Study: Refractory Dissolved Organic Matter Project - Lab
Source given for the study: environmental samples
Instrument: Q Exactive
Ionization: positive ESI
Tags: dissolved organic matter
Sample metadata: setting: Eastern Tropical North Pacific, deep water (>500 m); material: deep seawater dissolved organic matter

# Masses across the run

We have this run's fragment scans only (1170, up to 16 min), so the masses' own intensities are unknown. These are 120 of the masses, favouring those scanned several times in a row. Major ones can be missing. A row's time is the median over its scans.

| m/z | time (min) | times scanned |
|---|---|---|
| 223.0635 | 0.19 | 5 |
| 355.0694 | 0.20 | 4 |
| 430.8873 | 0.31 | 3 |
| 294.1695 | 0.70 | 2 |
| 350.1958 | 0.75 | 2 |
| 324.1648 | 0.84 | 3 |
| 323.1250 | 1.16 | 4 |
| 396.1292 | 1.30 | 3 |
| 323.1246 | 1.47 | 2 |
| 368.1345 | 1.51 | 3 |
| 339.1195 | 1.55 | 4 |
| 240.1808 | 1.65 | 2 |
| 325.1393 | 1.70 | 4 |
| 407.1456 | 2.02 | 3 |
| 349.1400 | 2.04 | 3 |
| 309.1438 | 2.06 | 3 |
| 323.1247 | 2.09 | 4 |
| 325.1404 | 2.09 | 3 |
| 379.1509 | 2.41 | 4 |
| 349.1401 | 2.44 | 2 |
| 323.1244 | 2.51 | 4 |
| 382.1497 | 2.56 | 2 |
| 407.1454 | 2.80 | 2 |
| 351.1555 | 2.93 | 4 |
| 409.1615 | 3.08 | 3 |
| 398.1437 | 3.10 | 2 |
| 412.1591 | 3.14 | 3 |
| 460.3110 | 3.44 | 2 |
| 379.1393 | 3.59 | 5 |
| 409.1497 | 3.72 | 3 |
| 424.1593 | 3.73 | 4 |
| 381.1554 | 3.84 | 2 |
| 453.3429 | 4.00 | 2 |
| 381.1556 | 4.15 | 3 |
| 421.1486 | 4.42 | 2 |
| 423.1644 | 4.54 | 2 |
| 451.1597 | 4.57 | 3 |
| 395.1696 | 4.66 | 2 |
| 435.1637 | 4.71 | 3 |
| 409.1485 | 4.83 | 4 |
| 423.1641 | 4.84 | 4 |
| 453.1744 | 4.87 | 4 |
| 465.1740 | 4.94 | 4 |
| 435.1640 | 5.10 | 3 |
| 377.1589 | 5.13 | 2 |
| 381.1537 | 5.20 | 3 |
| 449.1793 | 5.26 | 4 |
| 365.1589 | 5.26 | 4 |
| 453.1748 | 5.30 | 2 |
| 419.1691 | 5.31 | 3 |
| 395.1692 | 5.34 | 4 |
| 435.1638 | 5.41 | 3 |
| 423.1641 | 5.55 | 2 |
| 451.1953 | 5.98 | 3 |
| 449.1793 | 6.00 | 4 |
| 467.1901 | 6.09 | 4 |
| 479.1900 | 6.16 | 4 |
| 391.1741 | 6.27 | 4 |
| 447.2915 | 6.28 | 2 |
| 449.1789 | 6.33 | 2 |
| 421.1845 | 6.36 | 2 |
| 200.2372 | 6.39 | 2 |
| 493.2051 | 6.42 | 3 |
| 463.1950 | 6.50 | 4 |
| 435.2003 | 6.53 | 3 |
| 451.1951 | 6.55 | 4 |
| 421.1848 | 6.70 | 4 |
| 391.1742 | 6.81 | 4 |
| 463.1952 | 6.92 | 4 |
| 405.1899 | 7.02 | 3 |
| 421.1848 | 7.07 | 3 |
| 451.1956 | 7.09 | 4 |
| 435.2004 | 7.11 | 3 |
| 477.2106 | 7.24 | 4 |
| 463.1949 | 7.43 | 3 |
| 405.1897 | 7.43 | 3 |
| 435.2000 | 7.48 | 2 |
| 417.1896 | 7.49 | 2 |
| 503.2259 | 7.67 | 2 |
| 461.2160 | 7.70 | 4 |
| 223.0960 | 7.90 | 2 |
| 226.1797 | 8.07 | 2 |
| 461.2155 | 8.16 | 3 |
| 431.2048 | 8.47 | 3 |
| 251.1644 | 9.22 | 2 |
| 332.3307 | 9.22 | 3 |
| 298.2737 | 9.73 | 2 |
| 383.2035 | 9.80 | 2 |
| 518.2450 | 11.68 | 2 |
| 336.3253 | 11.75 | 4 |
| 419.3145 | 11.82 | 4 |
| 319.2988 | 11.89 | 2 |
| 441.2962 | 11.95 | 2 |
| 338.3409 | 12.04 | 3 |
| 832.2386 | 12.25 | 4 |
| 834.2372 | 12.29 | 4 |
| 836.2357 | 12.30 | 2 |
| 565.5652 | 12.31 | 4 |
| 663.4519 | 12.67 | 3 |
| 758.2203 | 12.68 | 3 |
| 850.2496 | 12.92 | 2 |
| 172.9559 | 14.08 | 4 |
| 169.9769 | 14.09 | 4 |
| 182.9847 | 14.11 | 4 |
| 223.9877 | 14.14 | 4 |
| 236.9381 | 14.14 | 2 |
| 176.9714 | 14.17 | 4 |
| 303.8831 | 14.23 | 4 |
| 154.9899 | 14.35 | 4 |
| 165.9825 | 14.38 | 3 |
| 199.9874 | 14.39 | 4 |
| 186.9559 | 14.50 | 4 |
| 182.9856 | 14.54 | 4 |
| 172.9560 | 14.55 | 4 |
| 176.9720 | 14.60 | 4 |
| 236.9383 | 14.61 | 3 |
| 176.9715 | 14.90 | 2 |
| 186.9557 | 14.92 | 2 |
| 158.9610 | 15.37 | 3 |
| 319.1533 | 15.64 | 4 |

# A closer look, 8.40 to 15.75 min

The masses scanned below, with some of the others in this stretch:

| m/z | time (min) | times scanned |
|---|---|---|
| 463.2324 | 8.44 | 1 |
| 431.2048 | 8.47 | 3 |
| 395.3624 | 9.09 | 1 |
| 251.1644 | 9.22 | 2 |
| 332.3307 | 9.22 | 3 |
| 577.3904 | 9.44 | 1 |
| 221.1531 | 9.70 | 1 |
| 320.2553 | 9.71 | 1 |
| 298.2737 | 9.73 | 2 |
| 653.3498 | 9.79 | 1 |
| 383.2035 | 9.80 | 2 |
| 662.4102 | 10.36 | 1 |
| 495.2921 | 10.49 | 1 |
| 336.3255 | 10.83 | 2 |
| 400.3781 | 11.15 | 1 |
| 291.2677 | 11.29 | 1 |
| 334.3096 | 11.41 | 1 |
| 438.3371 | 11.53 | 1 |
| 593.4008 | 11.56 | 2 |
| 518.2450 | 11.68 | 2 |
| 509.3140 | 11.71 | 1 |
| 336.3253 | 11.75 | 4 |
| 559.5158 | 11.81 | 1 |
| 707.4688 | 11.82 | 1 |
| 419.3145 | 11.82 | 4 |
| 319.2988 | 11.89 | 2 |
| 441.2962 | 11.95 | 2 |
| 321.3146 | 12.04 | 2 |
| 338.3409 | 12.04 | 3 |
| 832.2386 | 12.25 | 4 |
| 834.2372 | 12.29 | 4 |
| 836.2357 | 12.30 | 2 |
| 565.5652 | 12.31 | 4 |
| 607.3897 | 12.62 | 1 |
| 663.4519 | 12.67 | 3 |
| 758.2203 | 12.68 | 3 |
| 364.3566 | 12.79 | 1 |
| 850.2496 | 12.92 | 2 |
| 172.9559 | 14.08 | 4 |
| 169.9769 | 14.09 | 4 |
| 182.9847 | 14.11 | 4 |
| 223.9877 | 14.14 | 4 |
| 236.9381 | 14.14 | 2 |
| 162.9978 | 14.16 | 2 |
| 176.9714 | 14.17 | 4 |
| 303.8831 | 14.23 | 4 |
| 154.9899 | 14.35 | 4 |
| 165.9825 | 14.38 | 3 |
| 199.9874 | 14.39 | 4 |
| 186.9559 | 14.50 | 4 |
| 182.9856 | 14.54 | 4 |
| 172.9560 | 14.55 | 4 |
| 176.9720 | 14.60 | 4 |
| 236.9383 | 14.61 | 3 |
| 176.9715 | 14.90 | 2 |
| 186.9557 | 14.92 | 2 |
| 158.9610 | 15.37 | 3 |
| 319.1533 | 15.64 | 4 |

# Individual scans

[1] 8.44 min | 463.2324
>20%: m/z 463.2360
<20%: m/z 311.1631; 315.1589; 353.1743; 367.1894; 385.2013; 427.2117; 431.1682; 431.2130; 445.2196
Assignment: Tentative composition C25H35O8+. Confidence 0.57.
Annotated peaks:
- 311.1631: C20H23O3+
- 315.1589: C19H23O4+
- 353.1743: C22H25O4+
- 367.1894: C23H27O4+
- 445.2196: C25H33O7+
- 463.2360: precursor

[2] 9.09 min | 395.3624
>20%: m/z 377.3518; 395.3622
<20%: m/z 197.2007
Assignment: Tentative composition C24H47N2O2+. Confidence 0.78.
Annotated peaks:
- 197.2007: C12H25N2+
- 377.3518: C24H45N2O+
- 395.3622: precursor
Chance of each structure for C24H46N2O2 [M+H]+:
- 1,14-diazacyclohexacosane-2,15-dione, O=C1CCCCCCCCCCCNC(=O)CCCCCCCCCCCN1: 35%
- other: 65%

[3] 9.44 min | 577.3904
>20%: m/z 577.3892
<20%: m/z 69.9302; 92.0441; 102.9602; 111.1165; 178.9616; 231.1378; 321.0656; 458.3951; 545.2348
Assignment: The ion is C28H58NaO10+. Another ion of the same compound would help confirm this.

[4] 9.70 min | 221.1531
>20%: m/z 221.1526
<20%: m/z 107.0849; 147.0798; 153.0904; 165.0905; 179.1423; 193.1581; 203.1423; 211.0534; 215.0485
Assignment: The ion is C14H21O2+. Confidence 1.00.
Annotated peaks:
- 107.0849: C8H11+
- 147.0798: C10H11O+
- 153.0904: C9H13O2+
- 165.0905: C10H13O2+
- 179.1423: C12H19O+
- 193.1581: C13H21O+
- 203.1423: C14H19O+
- 221.1526: precursor

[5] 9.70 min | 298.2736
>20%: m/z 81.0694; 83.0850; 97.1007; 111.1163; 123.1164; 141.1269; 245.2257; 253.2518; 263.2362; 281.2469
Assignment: The ion is C18H36NO2+. Confidence 0.98.
Annotated peaks:
- 81.0694: C6H9+
- 83.0850: C6H11+
- 97.1007: C7H13+
- 111.1163: C8H15+
- 123.1164: C9H15+
- 141.1269: C9H17O+
- 245.2257: C18H29+
- 253.2518: C17H33O+
- 263.2362: C18H31O+
- 281.2469: C18H33O2+

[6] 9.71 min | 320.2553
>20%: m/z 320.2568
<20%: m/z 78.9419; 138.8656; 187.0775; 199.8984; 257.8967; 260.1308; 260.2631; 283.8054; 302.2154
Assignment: The ion is C18H35NNaO2+. Another ion of the same compound would help confirm this.

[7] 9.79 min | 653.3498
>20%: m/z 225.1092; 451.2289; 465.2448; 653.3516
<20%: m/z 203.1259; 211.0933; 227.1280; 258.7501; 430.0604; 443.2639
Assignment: C32H54NaO12+; most likely C32H54O12 as [M+Na]+. No structure assigned. Confidence 0.96.
Annotated peaks:
- 203.1259: C10H19O4+
- 211.0933: C9H16NaO4+
- 225.1092: C10H18NaO4+
- 443.2639: C23H39O8+
- 653.3516: precursor

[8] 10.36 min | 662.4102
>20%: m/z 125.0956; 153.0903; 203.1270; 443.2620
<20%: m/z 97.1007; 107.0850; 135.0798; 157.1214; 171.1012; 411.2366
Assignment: C33H60NO12+; most likely C33H56O12 as [M+NH4]+. No structure assigned. Confidence 0.99.
Annotated peaks:
- 97.1007: C7H13+
- 107.0850: C8H11+
- 125.0956: C8H13O+
- 135.0798: C9H11O+
- 153.0903: C9H13O2+
- 157.1214: C9H17O2+
- 171.1012: C9H15O3+
- 203.1270: C10H19O4+
- 411.2366: C22H35O7+
- 443.2620: C23H39O8+
Chance of each structure for C33H56O12 [M+NH4]+:
- COC(=O)CCCCCCCC(=O)OCC(COC(=O)CCCCCCCC(=O)OC)OC(=O)CCCCCCCC(=O)OC (in silico): 17%
- other: 83%

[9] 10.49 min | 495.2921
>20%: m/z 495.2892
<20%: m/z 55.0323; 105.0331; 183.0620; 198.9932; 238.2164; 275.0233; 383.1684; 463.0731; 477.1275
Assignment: Tentative composition C25H44NaO8+.

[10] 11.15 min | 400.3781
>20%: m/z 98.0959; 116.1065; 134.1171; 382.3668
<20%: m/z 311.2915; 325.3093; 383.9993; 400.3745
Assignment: C24H50NO3+; most likely C24H49NO3 as [M+H]+. No structure assigned. Confidence 0.99.
Annotated peaks:
- 98.0959: C6H12N+
- 116.1065: C6H14NO+
- 134.1171: C6H16NO2+
- 325.3093: C21H41O2+
- 382.3668: C24H48NO2+
- 400.3745: precursor
Chance of each structure for C24H49NO3 [M+H]+:
- N,N-bis(2-hydroxypropyl)octadecanamide, CCCCCCCCCCCCCCCCCC(=O)N(CC(C)O)CC(C)O: 23%
- other: 77%

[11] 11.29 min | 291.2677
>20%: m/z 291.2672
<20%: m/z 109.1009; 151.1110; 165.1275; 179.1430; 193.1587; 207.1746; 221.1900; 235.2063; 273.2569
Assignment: The ion is C20H35O+. Confidence 1.00.
Annotated peaks:
- 109.1009: C8H13+
- 151.1110: C10H15O+
- 165.1275: C11H17O+
- 179.1430: C12H19O+
- 193.1587: C13H21O+
- 221.1900: C15H25O+
- 273.2569: C20H33+
- 291.2672: precursor

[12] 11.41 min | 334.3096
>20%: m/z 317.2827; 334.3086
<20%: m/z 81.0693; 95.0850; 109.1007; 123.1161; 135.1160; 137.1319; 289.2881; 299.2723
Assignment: The ion is C22H40NO+. Confidence 1.00.
Annotated peaks:
- 81.0693: C6H9+
- 95.0850: C7H11+
- 109.1007: C8H13+
- 123.1161: C9H15+
- 135.1160: C10H15+
- 137.1319: C10H17+
- 289.2881: C21H37+
- 299.2723: C22H35+
- 317.2827: C22H37O+
- 334.3086: precursor

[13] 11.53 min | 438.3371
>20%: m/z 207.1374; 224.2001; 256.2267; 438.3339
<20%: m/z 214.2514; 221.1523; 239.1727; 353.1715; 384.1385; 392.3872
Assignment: Tentative formulas, best first: C29H44NO2+ 0.46.

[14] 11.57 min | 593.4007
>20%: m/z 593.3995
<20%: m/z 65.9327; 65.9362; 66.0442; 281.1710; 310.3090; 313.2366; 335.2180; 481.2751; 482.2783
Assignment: C32H58NaO8+; most likely C32H58O8 as [M+Na]+. No structure assigned. Confidence 0.94. Likely class: Fatty Acyls.
Annotated peaks:
- 281.1710: C14H26NaO4+
- 313.2366: C18H33O4+
- 335.2180: C18H32NaO4+
- 481.2751: C24H42NaO8+
- 593.3995: precursor

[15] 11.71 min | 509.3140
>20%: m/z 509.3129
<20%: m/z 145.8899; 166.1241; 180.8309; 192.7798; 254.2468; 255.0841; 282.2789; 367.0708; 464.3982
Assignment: The ion is C30H47NaO3P+. Another ion of the same compound would help confirm this.

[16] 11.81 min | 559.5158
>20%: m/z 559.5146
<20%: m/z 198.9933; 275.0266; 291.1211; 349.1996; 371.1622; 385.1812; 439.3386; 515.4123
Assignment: The ion is C34H68N2NaO2+. Another ion of the same compound would help confirm this.

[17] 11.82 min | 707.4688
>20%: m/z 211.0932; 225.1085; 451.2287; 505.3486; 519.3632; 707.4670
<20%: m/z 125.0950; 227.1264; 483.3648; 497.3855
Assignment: Tentative composition C38H68NaO10+.
Annotated peaks:
- 125.0950: C8H13O+
- 211.0932: C9H16NaO4+
- 225.1085: C10H18NaO4+
- 227.1264: C12H19O4+
- 451.2287: C22H36NaO8+
- 519.3632: C29H52NaO6+
- 707.4670: precursor

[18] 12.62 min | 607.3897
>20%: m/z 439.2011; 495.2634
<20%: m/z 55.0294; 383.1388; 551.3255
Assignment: C38H56O4P+; most likely C38H55O4P as [M+H]+. No structure assigned. Confidence 0.88.
Annotated peaks:
- 383.1388: C22H24O4P+
- 439.2011: C26H32O4P+
- 495.2634: C30H40O4P+
- 551.3255: C34H48O4P+
Chance of each structure for C38H55O4P [M+H]+:
- CC(C)(C)c1ccc(OP(=O)(Oc2ccc(C(C)(C)C)cc2C(C)(C)C)Oc2ccc(C(C)(C)C)cc2C(C)(C)C)cc1 (in silico): 16%
- (2-tert-butylphenyl) bis(2,4-ditert-butylphenyl) phosphate, CC(C)(C)c1ccc(OP(=O)(Oc2ccccc2C(C)(C)C)Oc2ccc(C(C)(C)C)cc2C(C)(C)C)c(C(C)(C)C)c1: 4%
- other: 80%

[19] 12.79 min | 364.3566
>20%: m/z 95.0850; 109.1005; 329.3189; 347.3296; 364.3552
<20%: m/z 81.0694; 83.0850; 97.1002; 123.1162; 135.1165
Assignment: The ion is C24H46NO+. Confidence 0.98.
Annotated peaks:
- 81.0694: C6H9+
- 83.0850: C6H11+
- 95.0850: C7H11+
- 97.1002: C7H13+
- 109.1005: C8H13+
- 123.1162: C9H15+
- 135.1165: C10H15+
- 329.3189: C24H41+
- 347.3296: C24H43O+
- 364.3552: precursor

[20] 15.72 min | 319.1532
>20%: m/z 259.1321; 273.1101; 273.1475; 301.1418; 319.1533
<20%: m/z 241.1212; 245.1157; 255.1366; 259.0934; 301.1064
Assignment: C18H23O5+; most likely C18H22O5 as [M+H]+. No structure assigned. Confidence 0.77.
Annotated peaks:
- 241.1212: C16H17O2+
- 245.1157: C15H17O3+
- 255.1366: C17H19O2+
- 259.1321: C16H19O3+
- 273.1101: C16H17O4+
- 273.1475: C17H21O3+
- 301.1418: C18H21O4+
- 319.1533: precursor

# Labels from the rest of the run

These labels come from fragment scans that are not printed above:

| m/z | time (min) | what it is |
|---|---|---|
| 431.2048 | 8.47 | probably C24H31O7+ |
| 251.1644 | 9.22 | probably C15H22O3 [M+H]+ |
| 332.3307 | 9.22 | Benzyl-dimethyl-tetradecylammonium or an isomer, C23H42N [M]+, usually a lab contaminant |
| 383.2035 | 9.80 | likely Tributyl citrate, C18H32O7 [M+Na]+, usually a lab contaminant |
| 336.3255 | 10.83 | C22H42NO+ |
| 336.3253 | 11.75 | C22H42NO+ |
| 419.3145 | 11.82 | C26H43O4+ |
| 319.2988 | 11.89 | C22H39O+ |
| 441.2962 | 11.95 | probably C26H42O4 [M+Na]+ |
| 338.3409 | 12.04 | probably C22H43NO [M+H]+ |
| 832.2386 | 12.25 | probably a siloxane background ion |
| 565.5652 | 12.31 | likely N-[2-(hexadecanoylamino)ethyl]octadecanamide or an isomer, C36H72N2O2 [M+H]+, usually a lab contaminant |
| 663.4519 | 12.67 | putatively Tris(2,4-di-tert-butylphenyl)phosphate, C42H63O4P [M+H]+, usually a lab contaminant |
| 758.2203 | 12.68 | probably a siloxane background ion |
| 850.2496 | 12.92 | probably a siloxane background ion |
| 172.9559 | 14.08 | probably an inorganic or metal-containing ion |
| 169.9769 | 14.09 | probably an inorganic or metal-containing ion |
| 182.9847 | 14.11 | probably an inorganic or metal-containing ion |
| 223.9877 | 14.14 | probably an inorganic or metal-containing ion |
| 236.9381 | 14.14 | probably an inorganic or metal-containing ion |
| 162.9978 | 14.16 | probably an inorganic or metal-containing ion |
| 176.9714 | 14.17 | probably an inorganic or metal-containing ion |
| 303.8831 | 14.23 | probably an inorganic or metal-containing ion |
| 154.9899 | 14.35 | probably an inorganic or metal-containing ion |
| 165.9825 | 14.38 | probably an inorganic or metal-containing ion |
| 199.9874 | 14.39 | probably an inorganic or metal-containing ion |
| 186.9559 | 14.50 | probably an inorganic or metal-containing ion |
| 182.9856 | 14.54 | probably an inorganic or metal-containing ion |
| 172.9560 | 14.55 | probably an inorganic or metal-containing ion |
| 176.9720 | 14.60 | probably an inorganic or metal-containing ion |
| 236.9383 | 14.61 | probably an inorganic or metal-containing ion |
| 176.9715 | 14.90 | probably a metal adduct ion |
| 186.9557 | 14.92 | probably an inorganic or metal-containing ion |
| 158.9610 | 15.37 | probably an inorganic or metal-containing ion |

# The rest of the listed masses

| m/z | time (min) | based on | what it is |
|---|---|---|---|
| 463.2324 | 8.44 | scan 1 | tentatively C25H35O8+ |
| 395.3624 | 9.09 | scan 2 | tentatively C24H47N2O2+ |
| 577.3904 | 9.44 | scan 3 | probably C28H58NaO10+ |
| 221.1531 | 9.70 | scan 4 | C14H21O2+ |
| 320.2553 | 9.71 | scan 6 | probably C18H35NNaO2+ |
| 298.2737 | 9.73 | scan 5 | C18H36NO2+ |
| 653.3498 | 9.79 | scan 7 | probably C32H54O12 [M+Na]+ |
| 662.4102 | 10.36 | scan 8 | probably C33H56O12 [M+NH4]+ |
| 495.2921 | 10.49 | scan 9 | tentatively C25H44NaO8+ |
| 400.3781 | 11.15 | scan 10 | probably C24H49NO3 [M+H]+ |
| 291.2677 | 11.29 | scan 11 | C20H35O+ |
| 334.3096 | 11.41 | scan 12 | C22H40NO+ |
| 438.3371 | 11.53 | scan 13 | unknown |
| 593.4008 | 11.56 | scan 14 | probably C32H58O8 [M+Na]+ |
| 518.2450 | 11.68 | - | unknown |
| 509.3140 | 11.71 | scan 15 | probably C30H47NaO3P+ |
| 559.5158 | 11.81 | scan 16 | probably C34H68N2NaO2+ |
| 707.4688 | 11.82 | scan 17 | tentatively C38H68NaO10+ |
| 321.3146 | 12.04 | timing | probably [M+H-NH3]+ of the molecule that gives 338.3409 (C22H43NO) |
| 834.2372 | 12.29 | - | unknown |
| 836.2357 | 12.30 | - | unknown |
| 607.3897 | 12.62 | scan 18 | probably C38H55O4P [M+H]+ |
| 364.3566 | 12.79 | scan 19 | C24H46NO+ |
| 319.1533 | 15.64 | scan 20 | probably C18H22O5 [M+H]+ |

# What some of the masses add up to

- At 12.04 min, 2 masses probably come from one molecule, C22H43NO: 338.3409 [M+H]+ and 321.3146 [M+H-NH3]+.